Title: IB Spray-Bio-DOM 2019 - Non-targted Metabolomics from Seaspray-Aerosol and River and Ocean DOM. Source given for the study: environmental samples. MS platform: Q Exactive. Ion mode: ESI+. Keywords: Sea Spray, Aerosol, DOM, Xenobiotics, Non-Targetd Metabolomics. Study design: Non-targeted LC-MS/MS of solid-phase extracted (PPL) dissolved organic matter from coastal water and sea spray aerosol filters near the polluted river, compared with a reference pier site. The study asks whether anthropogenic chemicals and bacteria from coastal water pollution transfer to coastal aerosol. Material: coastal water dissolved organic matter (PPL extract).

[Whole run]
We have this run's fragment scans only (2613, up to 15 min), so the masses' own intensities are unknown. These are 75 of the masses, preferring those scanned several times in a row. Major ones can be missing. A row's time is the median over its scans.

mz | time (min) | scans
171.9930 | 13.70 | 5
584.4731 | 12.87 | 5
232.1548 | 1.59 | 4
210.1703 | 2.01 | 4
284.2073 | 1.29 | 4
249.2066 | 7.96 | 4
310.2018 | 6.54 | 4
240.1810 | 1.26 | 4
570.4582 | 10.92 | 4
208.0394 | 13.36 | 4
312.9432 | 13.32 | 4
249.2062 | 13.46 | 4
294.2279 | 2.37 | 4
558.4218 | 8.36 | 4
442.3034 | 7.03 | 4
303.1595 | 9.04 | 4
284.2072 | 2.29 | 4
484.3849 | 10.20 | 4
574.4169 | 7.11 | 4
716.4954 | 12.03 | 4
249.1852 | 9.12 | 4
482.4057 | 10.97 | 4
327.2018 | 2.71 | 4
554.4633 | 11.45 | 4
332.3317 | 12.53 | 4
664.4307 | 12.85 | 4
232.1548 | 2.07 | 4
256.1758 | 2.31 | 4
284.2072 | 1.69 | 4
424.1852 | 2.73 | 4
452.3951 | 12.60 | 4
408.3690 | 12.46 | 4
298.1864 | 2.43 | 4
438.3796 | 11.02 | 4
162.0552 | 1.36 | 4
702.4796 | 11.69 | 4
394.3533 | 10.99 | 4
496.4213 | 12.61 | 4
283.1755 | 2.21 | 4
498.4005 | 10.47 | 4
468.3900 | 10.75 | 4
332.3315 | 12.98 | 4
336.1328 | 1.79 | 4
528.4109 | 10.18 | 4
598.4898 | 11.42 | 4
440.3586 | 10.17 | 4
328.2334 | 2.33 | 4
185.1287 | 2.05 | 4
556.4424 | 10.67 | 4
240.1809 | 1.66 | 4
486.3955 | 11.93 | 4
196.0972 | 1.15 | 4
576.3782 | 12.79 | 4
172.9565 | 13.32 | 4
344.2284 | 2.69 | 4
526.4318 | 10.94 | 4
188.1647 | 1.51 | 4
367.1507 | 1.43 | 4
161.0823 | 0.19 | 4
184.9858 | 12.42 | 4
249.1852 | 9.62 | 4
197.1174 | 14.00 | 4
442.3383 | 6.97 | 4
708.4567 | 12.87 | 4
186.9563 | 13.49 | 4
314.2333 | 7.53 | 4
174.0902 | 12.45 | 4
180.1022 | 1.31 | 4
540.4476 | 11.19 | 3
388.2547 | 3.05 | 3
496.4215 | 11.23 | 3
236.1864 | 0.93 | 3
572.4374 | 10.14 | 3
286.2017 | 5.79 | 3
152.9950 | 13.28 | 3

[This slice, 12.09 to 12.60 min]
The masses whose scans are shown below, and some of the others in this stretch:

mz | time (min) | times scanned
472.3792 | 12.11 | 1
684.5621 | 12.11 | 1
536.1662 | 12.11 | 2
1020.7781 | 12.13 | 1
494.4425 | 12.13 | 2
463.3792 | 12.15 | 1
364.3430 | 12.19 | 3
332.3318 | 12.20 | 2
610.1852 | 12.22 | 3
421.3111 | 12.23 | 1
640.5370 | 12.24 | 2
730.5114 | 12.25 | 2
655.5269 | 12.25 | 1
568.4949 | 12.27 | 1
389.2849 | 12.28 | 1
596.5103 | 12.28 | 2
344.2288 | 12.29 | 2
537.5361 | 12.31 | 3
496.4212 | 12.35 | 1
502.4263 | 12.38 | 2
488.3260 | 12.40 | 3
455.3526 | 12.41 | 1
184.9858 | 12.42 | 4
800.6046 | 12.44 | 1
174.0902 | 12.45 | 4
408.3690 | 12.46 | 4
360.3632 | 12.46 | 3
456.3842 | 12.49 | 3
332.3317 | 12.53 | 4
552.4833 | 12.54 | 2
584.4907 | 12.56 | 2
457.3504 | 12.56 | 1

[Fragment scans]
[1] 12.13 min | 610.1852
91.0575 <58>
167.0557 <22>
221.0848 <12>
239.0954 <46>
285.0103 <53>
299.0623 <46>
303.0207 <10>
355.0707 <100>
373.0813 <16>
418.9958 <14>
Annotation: Reads as siloxane background ion. Estimated probability 0.95.

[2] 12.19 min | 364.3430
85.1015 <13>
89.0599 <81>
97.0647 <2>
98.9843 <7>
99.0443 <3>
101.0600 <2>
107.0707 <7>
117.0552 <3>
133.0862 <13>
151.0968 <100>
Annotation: [M+NH4]+ of C20H42O4; a weak lead is 2-[2-(2-tetradecoxyethoxy)ethoxy]ethanol, CCCCCCCCCCCCCCOCCOCCOCCO or something close to it. Estimated probability 0.53. Likely class: Organooxygen compounds.
Assigned peaks:
- 85.1015 C6H13+
- 107.0707 C4H11O3+
- 151.0968 C6H15O4+
Candidates for C20H42O4 [M+NH4]+, with the chance of each:
- 36% 2-[2-(2-tetradecoxyethoxy)ethoxy]ethanol, CCCCCCCCCCCCCCOCCOCCOCCO
- 64% none of these

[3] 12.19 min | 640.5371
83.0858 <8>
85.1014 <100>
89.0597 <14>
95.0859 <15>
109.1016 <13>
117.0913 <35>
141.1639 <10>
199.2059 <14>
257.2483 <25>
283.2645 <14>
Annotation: Ion C34H74NO9+, likely [M+NH4]+ of C34H70O9; structure open. Estimated probability 0.82. Likely class: Organooxygen compounds.
Assigned peaks:
- 83.0858 C6H11+
- 85.1014 C6H13+
- 95.0859 C7H11+
- 109.1016 C8H13+
- 117.0913 C6H13O2+
- 141.1639 C10H21+
- 199.2059 C13H27O+
- 257.2483 C16H33O2+
- 283.2645 C18H35O2+
Candidates for C34H70O9 [M+NH4]+, with the chance of each:
- 15% CCCCCCCCCCOCC(C)OCC(C)OCC(C)OCC(C)OCC(C)OCC(C)OCC(C)OCC(C)O (in silico)
- 4% CCCCCCCCCCCCOCC(C)OCC(C)OCC(C)OCC(C)OCC(C)OCC(C)OCCOCCO
- 81% none of these

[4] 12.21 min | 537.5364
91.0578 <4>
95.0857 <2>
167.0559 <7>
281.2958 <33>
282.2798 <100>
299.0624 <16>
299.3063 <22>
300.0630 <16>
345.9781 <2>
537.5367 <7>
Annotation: [M+H]+ of C34H68N2O2; probably N-[2-(hexadecanoylamino)ethyl]hexadecanamide, CCCCCCCCCCCCCCCC(=O)NCCNC(=O)CCCCCCCCCCCCCCC or a near isomer. Estimated probability 0.72. Likely class: Fatty Acyls.
Assigned peaks:
- 281.2958 C18H37N2+
- 282.2798 C18H36NO+
- 299.3063 C18H39N2O+
- 537.5367 C34H69N2O2+ precursor

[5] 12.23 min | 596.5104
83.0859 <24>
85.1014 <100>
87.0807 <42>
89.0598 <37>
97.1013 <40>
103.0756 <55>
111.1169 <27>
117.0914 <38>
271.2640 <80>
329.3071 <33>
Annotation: Ion formula probably C32H70NO8+. The call may need more than this one scan. Estimated probability 0.78.
Assigned peaks:
- 83.0859 C6H11+
- 85.1014 C6H13+
- 87.0807 C5H11O+
- 97.1013 C7H13+
- 103.0756 C5H11O2+
- 111.1169 C8H15+
- 117.0914 C6H13O2+
- 271.2640 C17H35O2+
Candidates for C32H66O8 [M+NH4]+, with the chance of each:
- 46% CCCCCCCCCCCCCCCCCCOCCOCCOCCOCCOCCOCCOCCO
- 54% none of these

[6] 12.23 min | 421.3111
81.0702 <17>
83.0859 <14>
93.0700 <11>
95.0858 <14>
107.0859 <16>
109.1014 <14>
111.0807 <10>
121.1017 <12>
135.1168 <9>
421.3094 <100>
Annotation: The ion is best explained as C29H41O2+.
Assigned peaks:
- 81.0702 C6H9+
- 83.0859 C6H11+
- 93.0700 C7H9+
- 95.0858 C7H11+
- 107.0859 C8H11+
- 109.1014 C8H13+
- 111.0807 C7H11O+
- 121.1017 C9H13+
- 135.1168 C10H15+
- 421.3094 C29H41O2+ precursor

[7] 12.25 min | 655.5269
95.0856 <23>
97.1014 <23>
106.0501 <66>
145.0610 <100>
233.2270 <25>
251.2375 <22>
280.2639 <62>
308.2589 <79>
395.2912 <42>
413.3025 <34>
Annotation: Ion C37H71N2O7+, likely [M+H]+ of C37H70N2O7; structure open. Estimated probability 0.98.
Assigned peaks:
- 95.0856 C7H11+
- 97.1014 C7H13+
- 106.0501 C3H8NO3+
- 145.0610 C5H9N2O3+
- 233.2270 C17H29+
- 251.2375 C17H31O+
- 280.2639 C18H34NO+
- 308.2589 C19H34NO2+
- 395.2912 C22H39N2O4+
- 413.3025 C22H41N2O5+

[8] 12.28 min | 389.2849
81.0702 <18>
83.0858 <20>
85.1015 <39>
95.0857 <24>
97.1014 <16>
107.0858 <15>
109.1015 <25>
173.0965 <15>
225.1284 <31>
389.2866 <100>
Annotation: Fragments with one fitting formula: 109.1015 C8H13+, 107.0858 C8H11+, 97.1014 C7H13+, 95.0857 C7H11+, 85.1015 C6H13+, 83.0858 C6H11+, 81.0702 C6H9+.

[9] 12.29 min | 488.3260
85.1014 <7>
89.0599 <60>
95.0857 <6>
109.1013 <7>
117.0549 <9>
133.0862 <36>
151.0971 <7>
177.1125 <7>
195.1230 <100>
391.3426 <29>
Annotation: [M+NH4]+ of C22H46O8S; a weak lead is CCCCCCCCCCCCCCOCCOCCOCCOCCOS(=O)(=O)O or something close to it. Estimated probability 0.63.
Assigned peaks:
- 85.1014 C6H13+
- 89.0599 C4H9O2+
- 95.0857 C7H11+
- 109.1013 C8H13+
- 117.0549 C5H9O3+
- 151.0971 C6H15O4+
- 177.1125 C8H17O4+
- 195.1230 C8H19O5+
- 391.3426 C22H47O5+

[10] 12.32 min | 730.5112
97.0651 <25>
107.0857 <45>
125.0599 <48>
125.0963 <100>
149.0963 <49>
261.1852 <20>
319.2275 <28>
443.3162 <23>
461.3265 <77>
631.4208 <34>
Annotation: [M+NH4]+ of C39H68O11; a weak lead is CCCOC1CC2(CCC(C)(C3CCC(CC)(C4OC(C5OC(O)(CO)C(C)CC5C)CC4C)O3)O2)OC(C(C)C(OC)C(C)C(=O)O)C1C or something close to it. Estimated probability 0.50.
Assigned peaks:
- 97.0651 C6H9O+
- 107.0857 C8H11+
- 125.0599 C7H9O2+
- 125.0963 C8H13O+
- 149.0963 C10H13O+
- 261.1852 C17H25O2+
- 319.2275 C20H31O3+
- 631.4208 C37H59O8+

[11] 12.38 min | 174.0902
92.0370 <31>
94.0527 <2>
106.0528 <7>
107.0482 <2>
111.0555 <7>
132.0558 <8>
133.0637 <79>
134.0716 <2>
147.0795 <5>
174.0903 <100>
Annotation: Fragments with one fitting formula: 132.0558 C7H6N3+.

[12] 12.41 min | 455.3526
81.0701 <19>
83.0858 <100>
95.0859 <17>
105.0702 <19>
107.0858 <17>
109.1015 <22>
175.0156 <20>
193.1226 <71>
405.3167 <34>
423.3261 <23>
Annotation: Ion formula C30H47O3+; adduct and structure open. Estimated probability 1.00. Likely class: Steroids and steroid derivatives.
Assigned peaks:
- 81.0701 C6H9+
- 83.0858 C6H11+
- 95.0859 C7H11+
- 105.0702 C8H9+
- 107.0858 C8H11+
- 109.1015 C8H13+
- 193.1226 C12H17O2+
- 405.3167 C29H41O+
- 423.3261 C29H43O2+

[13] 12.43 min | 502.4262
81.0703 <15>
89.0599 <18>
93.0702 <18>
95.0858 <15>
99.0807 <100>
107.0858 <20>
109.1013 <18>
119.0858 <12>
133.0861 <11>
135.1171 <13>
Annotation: Ion C32H56NO3+, likely [M+NH4]+ of C32H52O3; structure open. Estimated probability 0.98.
Assigned peaks:
- 81.0703 C6H9+
- 93.0702 C7H9+
- 95.0858 C7H11+
- 99.0807 C6H11O+
- 107.0858 C8H11+
- 109.1013 C8H13+
- 119.0858 C9H11+
- 135.1171 C10H15+

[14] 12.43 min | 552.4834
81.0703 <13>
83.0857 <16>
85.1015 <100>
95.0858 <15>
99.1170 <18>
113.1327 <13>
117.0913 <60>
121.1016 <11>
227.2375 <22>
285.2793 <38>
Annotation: Ion C30H66NO7+, likely [M+NH4]+ of C30H62O7; structure open. Estimated probability 0.93. Likely class: Organooxygen compounds.
Assigned peaks:
- 81.0703 C6H9+
- 83.0857 C6H11+
- 85.1015 C6H13+
- 95.0858 C7H11+
- 99.1170 C7H15+
- 113.1327 C8H17+
- 117.0913 C6H13O2+
- 121.1016 C9H13+
- 227.2375 C15H31O+
- 285.2793 C18H37O2+
Candidates for C30H62O7 [M+NH4]+, with the chance of each:
- 53% CCCCCCCCCCCCOCC(C)OCC(C)OCC(C)OCC(C)OCC(C)OCC(C)O
- 47% none of these

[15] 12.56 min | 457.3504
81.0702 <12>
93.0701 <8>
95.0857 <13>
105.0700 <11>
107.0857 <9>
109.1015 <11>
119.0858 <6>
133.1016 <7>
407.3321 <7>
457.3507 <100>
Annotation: Fragments with one fitting formula: 119.0858 C9H11+, 109.1015 C8H13+, 107.0857 C8H11+, 105.0700 C8H9+, 95.0857 C7H11+, 93.0701 C7H9+, 81.0702 C6H9+. Formula candidates: C30H49OS+, score 0.10.

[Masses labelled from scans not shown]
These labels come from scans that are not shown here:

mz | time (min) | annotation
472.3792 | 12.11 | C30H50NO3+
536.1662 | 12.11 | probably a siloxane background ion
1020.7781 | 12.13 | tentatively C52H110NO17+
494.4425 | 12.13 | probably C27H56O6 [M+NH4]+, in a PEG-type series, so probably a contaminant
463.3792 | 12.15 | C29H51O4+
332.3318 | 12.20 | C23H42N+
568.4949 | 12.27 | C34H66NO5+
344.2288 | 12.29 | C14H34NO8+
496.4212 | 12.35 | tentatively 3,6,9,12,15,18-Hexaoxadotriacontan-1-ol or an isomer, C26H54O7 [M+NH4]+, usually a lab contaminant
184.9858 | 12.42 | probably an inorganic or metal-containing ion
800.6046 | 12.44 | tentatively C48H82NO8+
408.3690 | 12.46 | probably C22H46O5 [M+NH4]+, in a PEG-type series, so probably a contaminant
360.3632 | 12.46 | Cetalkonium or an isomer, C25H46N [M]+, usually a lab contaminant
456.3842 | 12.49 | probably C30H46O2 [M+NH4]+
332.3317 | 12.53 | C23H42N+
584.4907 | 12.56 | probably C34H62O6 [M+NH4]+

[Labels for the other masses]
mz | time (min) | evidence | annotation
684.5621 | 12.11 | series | likely an ethoxylated polymer, one of a series 44.026 Da apart in neutral mass
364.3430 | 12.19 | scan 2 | tentatively 2-[2-(2-tetradecoxyethoxy)ethoxy]ethanol or an isomer, C20H42O4 [M+NH4]+, usually a lab contaminant
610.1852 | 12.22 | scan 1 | probably a siloxane background ion
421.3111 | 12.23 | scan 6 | C29H41O2+
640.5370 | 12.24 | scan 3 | probably C34H70O9 [M+NH4]+, in a PEG-type series, so probably a contaminant
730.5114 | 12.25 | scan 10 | tentatively CCCOC1CC2(CCC(C)(C3CCC(CC)(C4OC(C5OC(O)(CO)C(C)CC5C)CC4C)O3)O2)OC(C(C)C(OC)C(C)C(=O)O)C1C or an isomer, C39H68O11 [M+NH4]+
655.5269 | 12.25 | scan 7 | probably C37H70N2O7 [M+H]+
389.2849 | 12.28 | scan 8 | not assigned
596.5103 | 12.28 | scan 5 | tentatively C32H70NO8+, in a PEG-type series, so probably a contaminant
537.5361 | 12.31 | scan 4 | likely N-[2-(hexadecanoylamino)ethyl]hexadecanamide or an isomer, C34H68N2O2 [M+H]+, usually a lab contaminant
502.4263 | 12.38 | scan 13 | probably C32H52O3 [M+NH4]+
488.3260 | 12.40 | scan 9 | tentatively CCCCCCCCCCCCCCOCCOCCOCCOCCOS(=O)(=O)O or an isomer, C22H46O8S [M+NH4]+, usually a lab contaminant
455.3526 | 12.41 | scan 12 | C30H47O3+
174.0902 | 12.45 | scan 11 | not assigned
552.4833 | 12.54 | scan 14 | probably C30H62O7 [M+NH4]+, in a PEG-type series, so probably a contaminant
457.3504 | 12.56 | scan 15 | not assigned